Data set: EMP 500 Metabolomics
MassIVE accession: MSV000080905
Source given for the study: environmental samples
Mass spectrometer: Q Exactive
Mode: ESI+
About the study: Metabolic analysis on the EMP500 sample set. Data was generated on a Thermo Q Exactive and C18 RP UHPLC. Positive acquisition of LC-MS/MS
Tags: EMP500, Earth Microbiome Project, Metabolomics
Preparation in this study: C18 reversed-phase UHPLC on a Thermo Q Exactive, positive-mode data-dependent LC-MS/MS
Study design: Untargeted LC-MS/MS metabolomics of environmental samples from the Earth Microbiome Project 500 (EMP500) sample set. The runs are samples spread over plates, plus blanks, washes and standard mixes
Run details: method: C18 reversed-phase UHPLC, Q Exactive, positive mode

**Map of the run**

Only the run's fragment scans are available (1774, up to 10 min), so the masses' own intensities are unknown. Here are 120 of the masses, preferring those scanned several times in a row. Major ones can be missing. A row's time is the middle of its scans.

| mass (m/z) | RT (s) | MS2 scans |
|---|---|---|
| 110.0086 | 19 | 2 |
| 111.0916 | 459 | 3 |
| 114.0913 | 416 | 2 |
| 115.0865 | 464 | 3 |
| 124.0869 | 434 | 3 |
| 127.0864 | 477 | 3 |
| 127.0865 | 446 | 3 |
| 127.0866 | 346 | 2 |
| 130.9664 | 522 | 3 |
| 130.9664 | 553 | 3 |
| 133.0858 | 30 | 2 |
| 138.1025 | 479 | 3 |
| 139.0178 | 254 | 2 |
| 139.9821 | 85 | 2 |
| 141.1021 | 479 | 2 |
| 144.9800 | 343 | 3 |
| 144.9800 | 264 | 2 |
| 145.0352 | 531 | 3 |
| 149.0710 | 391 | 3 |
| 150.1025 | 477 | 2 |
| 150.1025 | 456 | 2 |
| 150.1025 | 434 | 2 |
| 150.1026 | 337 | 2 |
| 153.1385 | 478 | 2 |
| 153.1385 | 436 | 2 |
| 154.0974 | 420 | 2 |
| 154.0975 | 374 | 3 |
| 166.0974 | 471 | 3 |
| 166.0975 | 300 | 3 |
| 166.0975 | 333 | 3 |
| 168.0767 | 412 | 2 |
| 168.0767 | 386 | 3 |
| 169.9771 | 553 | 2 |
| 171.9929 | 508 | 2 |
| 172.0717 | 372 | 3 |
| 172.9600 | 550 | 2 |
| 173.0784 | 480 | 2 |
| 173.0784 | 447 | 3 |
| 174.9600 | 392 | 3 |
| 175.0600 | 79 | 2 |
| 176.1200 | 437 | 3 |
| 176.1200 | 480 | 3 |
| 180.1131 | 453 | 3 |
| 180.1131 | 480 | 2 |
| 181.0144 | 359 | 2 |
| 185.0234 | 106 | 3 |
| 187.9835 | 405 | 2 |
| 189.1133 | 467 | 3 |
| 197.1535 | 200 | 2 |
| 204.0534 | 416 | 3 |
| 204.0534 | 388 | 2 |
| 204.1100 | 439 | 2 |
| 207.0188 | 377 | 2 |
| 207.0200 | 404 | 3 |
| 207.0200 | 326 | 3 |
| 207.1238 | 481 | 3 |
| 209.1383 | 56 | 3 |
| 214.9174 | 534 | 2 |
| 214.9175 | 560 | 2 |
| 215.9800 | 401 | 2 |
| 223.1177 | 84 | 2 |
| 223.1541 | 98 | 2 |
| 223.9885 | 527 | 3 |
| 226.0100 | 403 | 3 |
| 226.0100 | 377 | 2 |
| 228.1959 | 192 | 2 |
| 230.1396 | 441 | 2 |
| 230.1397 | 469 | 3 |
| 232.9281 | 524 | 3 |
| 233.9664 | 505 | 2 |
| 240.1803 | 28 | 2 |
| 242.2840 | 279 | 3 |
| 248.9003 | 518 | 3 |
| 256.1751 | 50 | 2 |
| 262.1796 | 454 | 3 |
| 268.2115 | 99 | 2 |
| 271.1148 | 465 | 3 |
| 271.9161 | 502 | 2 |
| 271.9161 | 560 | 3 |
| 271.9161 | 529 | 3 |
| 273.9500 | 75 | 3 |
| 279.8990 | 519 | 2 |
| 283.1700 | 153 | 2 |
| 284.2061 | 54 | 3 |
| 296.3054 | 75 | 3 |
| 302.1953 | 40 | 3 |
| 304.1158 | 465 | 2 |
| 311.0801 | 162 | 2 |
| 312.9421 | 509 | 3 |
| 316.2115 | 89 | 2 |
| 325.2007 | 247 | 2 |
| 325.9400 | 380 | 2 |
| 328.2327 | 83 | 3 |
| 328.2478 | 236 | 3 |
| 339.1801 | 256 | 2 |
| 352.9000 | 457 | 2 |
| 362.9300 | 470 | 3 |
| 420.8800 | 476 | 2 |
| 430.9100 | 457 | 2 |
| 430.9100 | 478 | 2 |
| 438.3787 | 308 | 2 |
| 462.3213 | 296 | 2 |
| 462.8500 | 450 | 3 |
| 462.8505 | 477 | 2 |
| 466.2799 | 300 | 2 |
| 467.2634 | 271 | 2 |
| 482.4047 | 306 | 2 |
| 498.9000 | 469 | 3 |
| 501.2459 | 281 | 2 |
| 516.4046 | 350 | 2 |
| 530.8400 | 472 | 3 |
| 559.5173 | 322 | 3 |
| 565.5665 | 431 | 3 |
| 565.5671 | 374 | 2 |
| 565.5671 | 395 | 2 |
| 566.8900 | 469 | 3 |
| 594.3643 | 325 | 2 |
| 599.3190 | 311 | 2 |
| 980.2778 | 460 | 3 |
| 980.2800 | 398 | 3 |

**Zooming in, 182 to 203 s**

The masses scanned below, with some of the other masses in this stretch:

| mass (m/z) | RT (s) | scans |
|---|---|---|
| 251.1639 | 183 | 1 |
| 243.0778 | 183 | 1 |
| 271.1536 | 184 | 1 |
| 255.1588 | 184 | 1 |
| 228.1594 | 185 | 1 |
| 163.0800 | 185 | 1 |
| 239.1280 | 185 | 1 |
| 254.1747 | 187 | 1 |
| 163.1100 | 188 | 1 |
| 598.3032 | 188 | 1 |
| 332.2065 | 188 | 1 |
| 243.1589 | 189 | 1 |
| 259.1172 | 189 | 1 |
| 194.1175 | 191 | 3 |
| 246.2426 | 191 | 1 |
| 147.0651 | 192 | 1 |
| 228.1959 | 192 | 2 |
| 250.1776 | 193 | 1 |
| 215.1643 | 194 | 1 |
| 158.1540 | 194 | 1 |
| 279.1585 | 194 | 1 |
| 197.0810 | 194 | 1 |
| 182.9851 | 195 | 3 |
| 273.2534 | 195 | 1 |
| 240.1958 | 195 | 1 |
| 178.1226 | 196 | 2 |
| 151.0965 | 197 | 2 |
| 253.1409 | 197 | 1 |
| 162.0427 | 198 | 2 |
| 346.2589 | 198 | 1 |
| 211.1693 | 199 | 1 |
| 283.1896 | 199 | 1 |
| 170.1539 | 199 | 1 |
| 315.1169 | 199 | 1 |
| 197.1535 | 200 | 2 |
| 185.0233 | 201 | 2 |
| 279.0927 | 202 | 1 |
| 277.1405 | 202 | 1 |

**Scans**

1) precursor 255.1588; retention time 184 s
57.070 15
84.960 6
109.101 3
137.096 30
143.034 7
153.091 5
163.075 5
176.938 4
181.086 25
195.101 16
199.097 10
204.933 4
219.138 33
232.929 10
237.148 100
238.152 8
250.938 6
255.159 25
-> C14H23O4+; most likely C14H22O4 as [M+H]+. No structure assigned. (p = 0.95).
Peaks:
m/z 255.159 C14H23O4+ precursor
m/z 237.148 C14H21O3+
m/z 219.138 C14H19O2+
m/z 199.097 C10H15O4+
m/z 195.101 C11H15O3+
m/z 181.086 C10H13O3+
m/z 153.091 C9H13O2+
m/z 143.034 C6H7O4+
m/z 137.096 C9H13O+
m/z 57.070 C4H9+
Possible structures for C14H22O4 [M+H]+ (probability):
CC(C)CCC(=O)C1=C(O)C(CC(C)C)OC1=O: 0.11
CC(C)CCC1OC(=O)C(C(=O)CC(C)C)=C1O: 0.10
not listed: 0.79

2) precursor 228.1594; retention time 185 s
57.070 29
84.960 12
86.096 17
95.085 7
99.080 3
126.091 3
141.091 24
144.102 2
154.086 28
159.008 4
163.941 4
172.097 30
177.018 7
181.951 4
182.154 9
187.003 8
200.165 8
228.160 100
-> The ion is C12H22NO3+. (p = 0.99).
Peaks:
m/z 228.160 C12H22NO3+ precursor
m/z 200.165 C11H22NO2+
m/z 182.154 C11H20NO+
m/z 172.097 C8H14NO3+
m/z 154.086 C8H12NO2+
m/z 144.102 C7H14NO2+
m/z 141.091 C8H13O2+
m/z 126.091 C7H12NO+
m/z 99.080 C6H11O+
m/z 95.085 C7H11+
m/z 86.096 C5H12N+
m/z 57.070 C4H9+

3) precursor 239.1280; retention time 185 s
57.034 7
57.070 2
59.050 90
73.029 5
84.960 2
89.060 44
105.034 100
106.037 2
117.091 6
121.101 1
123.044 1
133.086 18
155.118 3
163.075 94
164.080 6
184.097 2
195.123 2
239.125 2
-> C13H19O4+; most likely C13H18O4 as [M+H]+. No structure assigned. (p = 0.97).
Peaks:
m/z 239.125 C13H19O4+ precursor
m/z 163.075 C10H11O2+
m/z 133.086 C6H13O3+
m/z 117.091 C6H13O2+
m/z 105.034 C7H5O+
m/z 89.060 C4H9O2+
m/z 73.029 C3H5O2+
m/z 59.050 C3H7O+
m/z 57.034 C3H5O+
Possible structures for C13H18O4 [M+H]+ (probability):
2-[2-(2-methoxyethoxy)ethoxy]-1-phenylethanone, COCCOCCOCC(=O)c1ccccc1: 0.14
1-(2-hydroxypropoxy)propan-2-yl benzoate, CC(O)COCC(C)OC(=O)c1ccccc1: 0.09
not listed: 0.77

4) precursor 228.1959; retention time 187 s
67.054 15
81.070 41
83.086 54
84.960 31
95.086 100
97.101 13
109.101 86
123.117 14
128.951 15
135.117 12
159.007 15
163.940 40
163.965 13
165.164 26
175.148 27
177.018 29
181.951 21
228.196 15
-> The ion is C13H26NO2+. (p = 1.00).
Peaks:
m/z 228.196 C13H26NO2+ precursor
m/z 175.148 C13H19+
m/z 165.164 C12H21+
m/z 135.117 C10H15+
m/z 123.117 C9H15+
m/z 109.101 C8H13+
m/z 97.101 C7H13+
m/z 95.086 C7H11+
m/z 83.086 C6H11+
m/z 81.070 C6H9+
m/z 67.054 C5H7+

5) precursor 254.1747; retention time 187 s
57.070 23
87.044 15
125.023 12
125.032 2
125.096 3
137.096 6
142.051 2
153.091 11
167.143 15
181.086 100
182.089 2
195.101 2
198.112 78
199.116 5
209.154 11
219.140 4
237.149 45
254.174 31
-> The ion is C14H24NO3+. (p = 0.99).
Peaks:
m/z 254.174 C14H24NO3+ precursor
m/z 237.149 C14H21O3+
m/z 209.154 C13H21O2+
m/z 198.112 C10H16NO3+
m/z 181.086 C10H13O3+
m/z 167.143 C11H19O+
m/z 153.091 C9H13O2+
m/z 137.096 C9H13O+
m/z 125.023 C6H5O3+
m/z 87.044 C4H7O2+
m/z 57.070 C4H9+

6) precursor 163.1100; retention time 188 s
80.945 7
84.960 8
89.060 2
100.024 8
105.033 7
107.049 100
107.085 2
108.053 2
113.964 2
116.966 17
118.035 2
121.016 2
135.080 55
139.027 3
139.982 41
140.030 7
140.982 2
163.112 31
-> C11H15O+; most likely C11H14O as [M+H]+. No structure assigned. (p = 0.88).
Peaks:
m/z 163.112 C11H15O+ precursor
m/z 135.080 C9H11O+
m/z 107.049 C7H7O+
m/z 105.033 C7H5O+

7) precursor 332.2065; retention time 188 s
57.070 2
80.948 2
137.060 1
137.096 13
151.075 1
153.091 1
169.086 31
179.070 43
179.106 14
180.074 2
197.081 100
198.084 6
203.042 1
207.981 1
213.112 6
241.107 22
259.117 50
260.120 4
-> C16H30NO6+; most likely C16H26O6 as [M+NH4]+. No structure assigned. (p = 0.97).
Peaks:
m/z 259.117 C12H19O6+
m/z 213.112 C11H17O4+
m/z 179.106 C11H15O2+
m/z 179.070 C10H11O3+
m/z 169.086 C9H13O3+
m/z 137.096 C9H13O+

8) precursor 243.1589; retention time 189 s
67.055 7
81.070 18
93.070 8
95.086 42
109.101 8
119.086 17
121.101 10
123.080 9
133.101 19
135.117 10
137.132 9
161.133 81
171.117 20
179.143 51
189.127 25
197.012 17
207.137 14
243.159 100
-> Tentatively the lipid FA 13:2;O2 (C13H22O4, [M+H]+). (p = 0.50).
Peaks:
m/z 243.159 C13H23O4+ precursor
m/z 189.127 C13H17O+
m/z 179.143 C12H19O+
m/z 171.117 C13H15+
m/z 161.133 C12H17+
m/z 137.132 C10H17+
m/z 135.117 C10H15+
m/z 133.101 C10H13+
m/z 123.080 C8H11O+
m/z 121.101 C9H13+
m/z 119.086 C9H11+
m/z 109.101 C8H13+
m/z 95.086 C7H11+
m/z 93.070 C7H9+
m/z 81.070 C6H9+
m/z 67.055 C5H7+

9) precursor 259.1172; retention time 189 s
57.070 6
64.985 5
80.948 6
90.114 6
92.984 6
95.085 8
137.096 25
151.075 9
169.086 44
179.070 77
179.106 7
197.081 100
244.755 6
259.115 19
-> Tentative composition C12H19O6+. This scan alone may not settle the call. (p = 0.70).
Peaks:
m/z 197.081 C10H13O4+
m/z 179.106 C11H15O2+
m/z 179.070 C10H11O3+
m/z 169.086 C9H13O3+
m/z 151.075 C9H11O2+
m/z 137.096 C9H13O+
m/z 95.085 C7H11+
m/z 57.070 C4H9+

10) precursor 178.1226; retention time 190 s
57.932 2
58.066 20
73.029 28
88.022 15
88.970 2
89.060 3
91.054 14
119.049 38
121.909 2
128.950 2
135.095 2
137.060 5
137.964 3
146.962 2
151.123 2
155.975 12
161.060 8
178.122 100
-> The ion is C11H16NO+. (p = 1.00).
Peaks:
m/z 178.122 C11H16NO+ precursor
m/z 119.049 C8H7O+
m/z 91.054 C7H7+
m/z 58.066 C3H8N+
Possible structures for C11H16NO [M]+ (probability):
trimethyl(phenacyl)azanium, C[N+](C)(C)CC(=O)c1ccccc1: 0.40
(2-formylphenyl)methyl-trimethylazanium, C[N+](C)(C)Cc1ccccc1C=O: 0.14
(3-formylphenyl)methyl-trimethylazanium, C[N+](C)(C)Cc1cccc(C=O)c1: 0.10
(4-formylphenyl)methyl-trimethylazanium, C[N+](C)(C)Cc1ccc(C=O)cc1: 0.03
not listed: 0.33

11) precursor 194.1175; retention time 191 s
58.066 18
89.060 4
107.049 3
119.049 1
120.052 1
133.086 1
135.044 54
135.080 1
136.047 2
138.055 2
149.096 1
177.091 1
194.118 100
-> C11H16NO2+; most likely C11H16NO2 as [M]+. No structure assigned. (p = 0.87).
Peaks:
m/z 194.118 C11H16NO2+ precursor
m/z 135.044 C8H7O2+
m/z 107.049 C7H7O+
m/z 58.066 C3H8N+
Possible structures for C11H16NO2 [M]+ (probability):
(4-carboxyphenyl)methyl-trimethylazanium, C[N+](C)(C)Cc1ccc(C(=O)O)cc1: 0.57
(3-carboxyphenyl)methyl-trimethylazanium, C[N+](C)(C)Cc1cccc(C(=O)O)c1: 0.06
not listed: 0.37

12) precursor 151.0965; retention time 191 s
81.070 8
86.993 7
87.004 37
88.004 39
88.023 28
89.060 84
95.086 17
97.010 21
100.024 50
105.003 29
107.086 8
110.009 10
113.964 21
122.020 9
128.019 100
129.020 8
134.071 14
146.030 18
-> The ion is C6H15O4+. Much of the strong signal is not assigned to this ion.

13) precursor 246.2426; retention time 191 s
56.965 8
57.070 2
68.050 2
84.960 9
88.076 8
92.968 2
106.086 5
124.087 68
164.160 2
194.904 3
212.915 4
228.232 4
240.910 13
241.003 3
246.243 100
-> Tentative composition C14H32NO2+.

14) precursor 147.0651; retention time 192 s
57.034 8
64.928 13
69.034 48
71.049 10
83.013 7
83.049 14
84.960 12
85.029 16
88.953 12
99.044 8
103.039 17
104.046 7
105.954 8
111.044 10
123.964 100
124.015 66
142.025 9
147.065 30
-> The ion is C6H11O4+. Much of the strong signal is not assigned to this ion.

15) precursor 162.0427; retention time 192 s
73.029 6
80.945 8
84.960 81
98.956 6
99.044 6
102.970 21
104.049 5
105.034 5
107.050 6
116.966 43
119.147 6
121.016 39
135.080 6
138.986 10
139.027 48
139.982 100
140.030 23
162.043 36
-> Losses from the precursor: C3H9N to 102.970. Small ions: 99.044 C5H7O2+.

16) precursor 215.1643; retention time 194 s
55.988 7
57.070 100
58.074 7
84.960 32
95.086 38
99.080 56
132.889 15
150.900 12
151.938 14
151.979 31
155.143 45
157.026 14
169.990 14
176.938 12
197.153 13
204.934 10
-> Tentative composition C12H23O3+. (p = 0.77).
Peaks:
m/z 197.153 C12H21O2+
m/z 155.143 C10H19O+
m/z 99.080 C6H11O+
m/z 95.086 C7H11+
m/z 57.070 C4H9+

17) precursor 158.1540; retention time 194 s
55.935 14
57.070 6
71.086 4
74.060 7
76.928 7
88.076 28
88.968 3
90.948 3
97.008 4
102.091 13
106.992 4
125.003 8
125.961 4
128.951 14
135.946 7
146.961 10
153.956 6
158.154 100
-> C9H20NO+; most likely C9H19NO as [M+H]+. No structure assigned.

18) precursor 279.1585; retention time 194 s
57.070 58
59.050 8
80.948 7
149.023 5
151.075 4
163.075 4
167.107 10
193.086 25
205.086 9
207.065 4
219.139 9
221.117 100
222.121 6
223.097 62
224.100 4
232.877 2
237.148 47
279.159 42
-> C16H23O4+; most likely C16H22O4 as [M+H]+. No structure assigned. (p = 0.88).
Peaks:
m/z 279.159 C16H23O4+ precursor
m/z 237.148 C14H21O3+
m/z 223.097 C12H15O4+
m/z 221.117 C13H17O3+
m/z 219.139 C14H19O2+
m/z 205.086 C12H13O3+
m/z 193.086 C11H13O3+
m/z 167.107 C10H15O2+
m/z 163.075 C10H11O2+
m/z 149.023 C8H5O3+
m/z 59.050 C3H7O+
m/z 57.070 C4H9+

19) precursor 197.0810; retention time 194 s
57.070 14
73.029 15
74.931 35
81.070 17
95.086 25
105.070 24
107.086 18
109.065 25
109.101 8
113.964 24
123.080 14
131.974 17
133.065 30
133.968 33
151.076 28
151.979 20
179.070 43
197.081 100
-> C10H13O4+; most likely C10H12O4 as [M+H]+. No structure assigned. (p = 0.77).
Peaks:
m/z 197.081 C10H13O4+ precursor
m/z 179.070 C10H11O3+
m/z 151.076 C9H11O2+
m/z 133.065 C9H9O+
m/z 123.080 C8H11O+
m/z 109.101 C8H13+
m/z 109.065 C7H9O+
m/z 107.086 C8H11+
m/z 105.070 C8H9+
m/z 95.086 C7H11+
m/z 81.070 C6H9+
m/z 73.029 C3H5O2+
m/z 57.070 C4H9+

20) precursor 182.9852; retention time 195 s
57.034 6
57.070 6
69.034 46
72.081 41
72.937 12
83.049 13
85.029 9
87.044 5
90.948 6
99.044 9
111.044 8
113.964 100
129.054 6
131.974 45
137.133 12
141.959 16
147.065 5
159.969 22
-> Likely iron adduct ion: FeC5H7N2O2+. (p = 0.82)

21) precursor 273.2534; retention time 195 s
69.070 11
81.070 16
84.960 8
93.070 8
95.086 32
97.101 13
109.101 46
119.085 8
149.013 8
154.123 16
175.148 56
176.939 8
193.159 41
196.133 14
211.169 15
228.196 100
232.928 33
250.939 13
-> Losses from the precursor: C2H7N to 228.196. Small ions: 109.101 C8H13+, 97.101 C7H13+, 81.070 C6H9+, 69.070 C5H9+. Tentative formulas, best first: C15H33N2O2+, score 0.08.

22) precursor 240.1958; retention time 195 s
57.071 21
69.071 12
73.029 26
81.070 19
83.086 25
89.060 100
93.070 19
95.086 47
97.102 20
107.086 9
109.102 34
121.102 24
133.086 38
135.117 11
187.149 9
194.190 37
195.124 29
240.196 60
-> The ion is C14H26NO2+. (p = 0.93).
Peaks:
m/z 240.196 C14H26NO2+ precursor
m/z 194.190 C13H24N+
m/z 187.149 C14H19+
m/z 135.117 C10H15+
m/z 121.102 C9H13+
m/z 109.102 C8H13+
m/z 107.086 C8H11+
m/z 97.102 C7H13+
m/z 95.086 C7H11+
m/z 93.070 C7H9+
m/z 83.086 C6H11+
m/z 81.070 C6H9+
m/z 73.029 C3H5O2+
m/z 69.071 C5H9+
m/z 57.071 C4H9+

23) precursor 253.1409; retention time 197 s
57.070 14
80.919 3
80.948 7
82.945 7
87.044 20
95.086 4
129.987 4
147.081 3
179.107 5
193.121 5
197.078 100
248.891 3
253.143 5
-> C12H22NaO4+; most likely C12H22O4 as [M+Na]+. No structure assigned. (p = 0.82).
Peaks:
m/z 253.143 C12H22NaO4+ precursor
m/z 197.078 C8H14NaO4+
m/z 179.107 C11H15O2+
m/z 87.044 C4H7O2+
m/z 57.070 C4H9+
Possible structures for C12H22O4 [M+Na]+ (probability):
Dibutyl succinate, CCCCOC(=O)CCC(=O)OCCCC: 0.39
7-O-butyl 1-O-methyl heptanedioate, CCCCOC(=O)CCCCCC(=O)OC: 0.13
8-butoxy-8-oxooctanoic acid, CCCCOC(=O)CCCCCCC(=O)O (in silico): 0.03
not listed: 0.45

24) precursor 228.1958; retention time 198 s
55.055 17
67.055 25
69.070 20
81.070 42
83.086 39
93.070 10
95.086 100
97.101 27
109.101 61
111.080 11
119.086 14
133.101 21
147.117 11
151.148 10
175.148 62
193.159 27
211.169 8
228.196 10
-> The ion is C13H26NO2+. (p = 1.00). Likely class: Fatty Acyls.
Peaks:
m/z 228.196 C13H26NO2+ precursor
m/z 211.169 C13H23O2+
m/z 193.159 C13H21O+
m/z 175.148 C13H19+
m/z 151.148 C11H19+
m/z 147.117 C11H15+
m/z 133.101 C10H13+
m/z 119.086 C9H11+
m/z 111.080 C7H11O+
m/z 109.101 C8H13+
m/z 97.101 C7H13+
m/z 95.086 C7H11+
m/z 93.070 C7H9+
m/z 83.086 C6H11+
m/z 81.070 C6H9+
m/z 69.070 C5H9+
m/z 67.055 C5H7+
m/z 55.055 C4H7+

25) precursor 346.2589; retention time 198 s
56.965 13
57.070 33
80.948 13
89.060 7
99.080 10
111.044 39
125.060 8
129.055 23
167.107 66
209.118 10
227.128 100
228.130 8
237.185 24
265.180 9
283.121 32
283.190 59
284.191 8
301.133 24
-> C18H36NO5+; most likely C18H32O5 as [M+NH4]+. No structure assigned. This scan alone may not settle the call. (p = 0.92).
Peaks:
m/z 283.190 C16H27O4+
m/z 265.180 C16H25O3+
m/z 237.185 C15H25O2+
m/z 167.107 C10H15O2+
m/z 129.055 C6H9O3+
m/z 125.060 C7H9O2+
m/z 111.044 C6H7O2+
m/z 99.080 C6H11O+
m/z 57.070 C4H9+

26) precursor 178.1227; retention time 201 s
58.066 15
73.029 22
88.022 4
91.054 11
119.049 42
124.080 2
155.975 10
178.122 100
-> The ion is C11H16NO+. (p = 1.00).
Peaks:
m/z 178.122 C11H16NO+ precursor
m/z 119.049 C8H7O+
m/z 91.054 C7H7+
m/z 58.066 C3H8N+
Possible structures for C11H16NO [M]+ (probability):
trimethyl(phenacyl)azanium, C[N+](C)(C)CC(=O)c1ccccc1: 0.40
(2-formylphenyl)methyl-trimethylazanium, C[N+](C)(C)Cc1ccccc1C=O: 0.14
(3-formylphenyl)methyl-trimethylazanium, C[N+](C)(C)Cc1cccc(C=O)c1: 0.10
(4-formylphenyl)methyl-trimethylazanium, C[N+](C)(C)Cc1ccc(C=O)cc1: 0.03
not listed: 0.33

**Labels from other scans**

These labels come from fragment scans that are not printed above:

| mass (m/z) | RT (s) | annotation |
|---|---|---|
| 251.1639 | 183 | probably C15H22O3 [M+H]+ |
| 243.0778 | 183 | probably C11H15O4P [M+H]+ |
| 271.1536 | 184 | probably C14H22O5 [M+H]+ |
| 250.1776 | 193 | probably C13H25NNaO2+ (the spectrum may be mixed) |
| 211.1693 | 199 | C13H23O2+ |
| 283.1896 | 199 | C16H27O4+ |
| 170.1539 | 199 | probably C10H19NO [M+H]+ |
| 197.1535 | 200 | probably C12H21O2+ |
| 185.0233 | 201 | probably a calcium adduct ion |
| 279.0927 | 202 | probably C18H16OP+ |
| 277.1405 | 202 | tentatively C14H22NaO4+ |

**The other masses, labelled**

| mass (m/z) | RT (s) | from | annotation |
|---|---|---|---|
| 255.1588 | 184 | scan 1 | probably C14H22O4 [M+H]+ |
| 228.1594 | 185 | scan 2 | C12H22NO3+ |
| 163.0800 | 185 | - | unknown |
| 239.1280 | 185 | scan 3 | probably C13H18O4 [M+H]+ |
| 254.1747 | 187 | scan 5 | C14H24NO3+ |
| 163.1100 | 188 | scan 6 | probably C11H14O [M+H]+ |
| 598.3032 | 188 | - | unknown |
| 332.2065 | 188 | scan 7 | probably C16H26O6 [M+NH4]+ |
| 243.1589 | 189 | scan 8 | tentatively FA 13:2;O2, C13H22O4 [M+H]+ |
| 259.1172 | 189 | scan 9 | tentatively C12H19O6+ |
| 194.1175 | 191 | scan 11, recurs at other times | probably C11H16NO2 [M]+ (perhaps background, or a peak's tail) |
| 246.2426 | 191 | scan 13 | tentatively C14H32NO2+ |
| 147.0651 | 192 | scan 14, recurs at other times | probably C6H11O4+ (the spectrum may be mixed) (perhaps background, or a peak's tail) |
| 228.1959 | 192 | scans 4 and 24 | C13H26NO2+ |
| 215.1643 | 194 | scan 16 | tentatively C12H23O3+ |
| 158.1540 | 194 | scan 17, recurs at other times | probably C9H19NO [M+H]+ (perhaps background, or a peak's tail) |
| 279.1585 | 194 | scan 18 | probably C16H22O4 [M+H]+ |
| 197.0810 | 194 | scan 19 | probably C10H12O4 [M+H]+ |
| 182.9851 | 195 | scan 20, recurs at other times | probably an iron adduct ion (perhaps background, or a peak's tail) |
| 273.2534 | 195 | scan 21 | unknown |
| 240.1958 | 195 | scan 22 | C14H26NO2+ |
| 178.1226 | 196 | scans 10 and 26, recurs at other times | C11H16NO+ (perhaps background, or a peak's tail) |
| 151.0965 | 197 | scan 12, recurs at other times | probably C6H15O4+ (the spectrum may be mixed) (perhaps background, or a peak's tail) |
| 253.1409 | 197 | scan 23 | probably C12H22O4 [M+Na]+ |
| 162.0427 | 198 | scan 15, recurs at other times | unknown (perhaps background, or a peak's tail) |
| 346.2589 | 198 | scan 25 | probably C18H32O5 [M+NH4]+ |
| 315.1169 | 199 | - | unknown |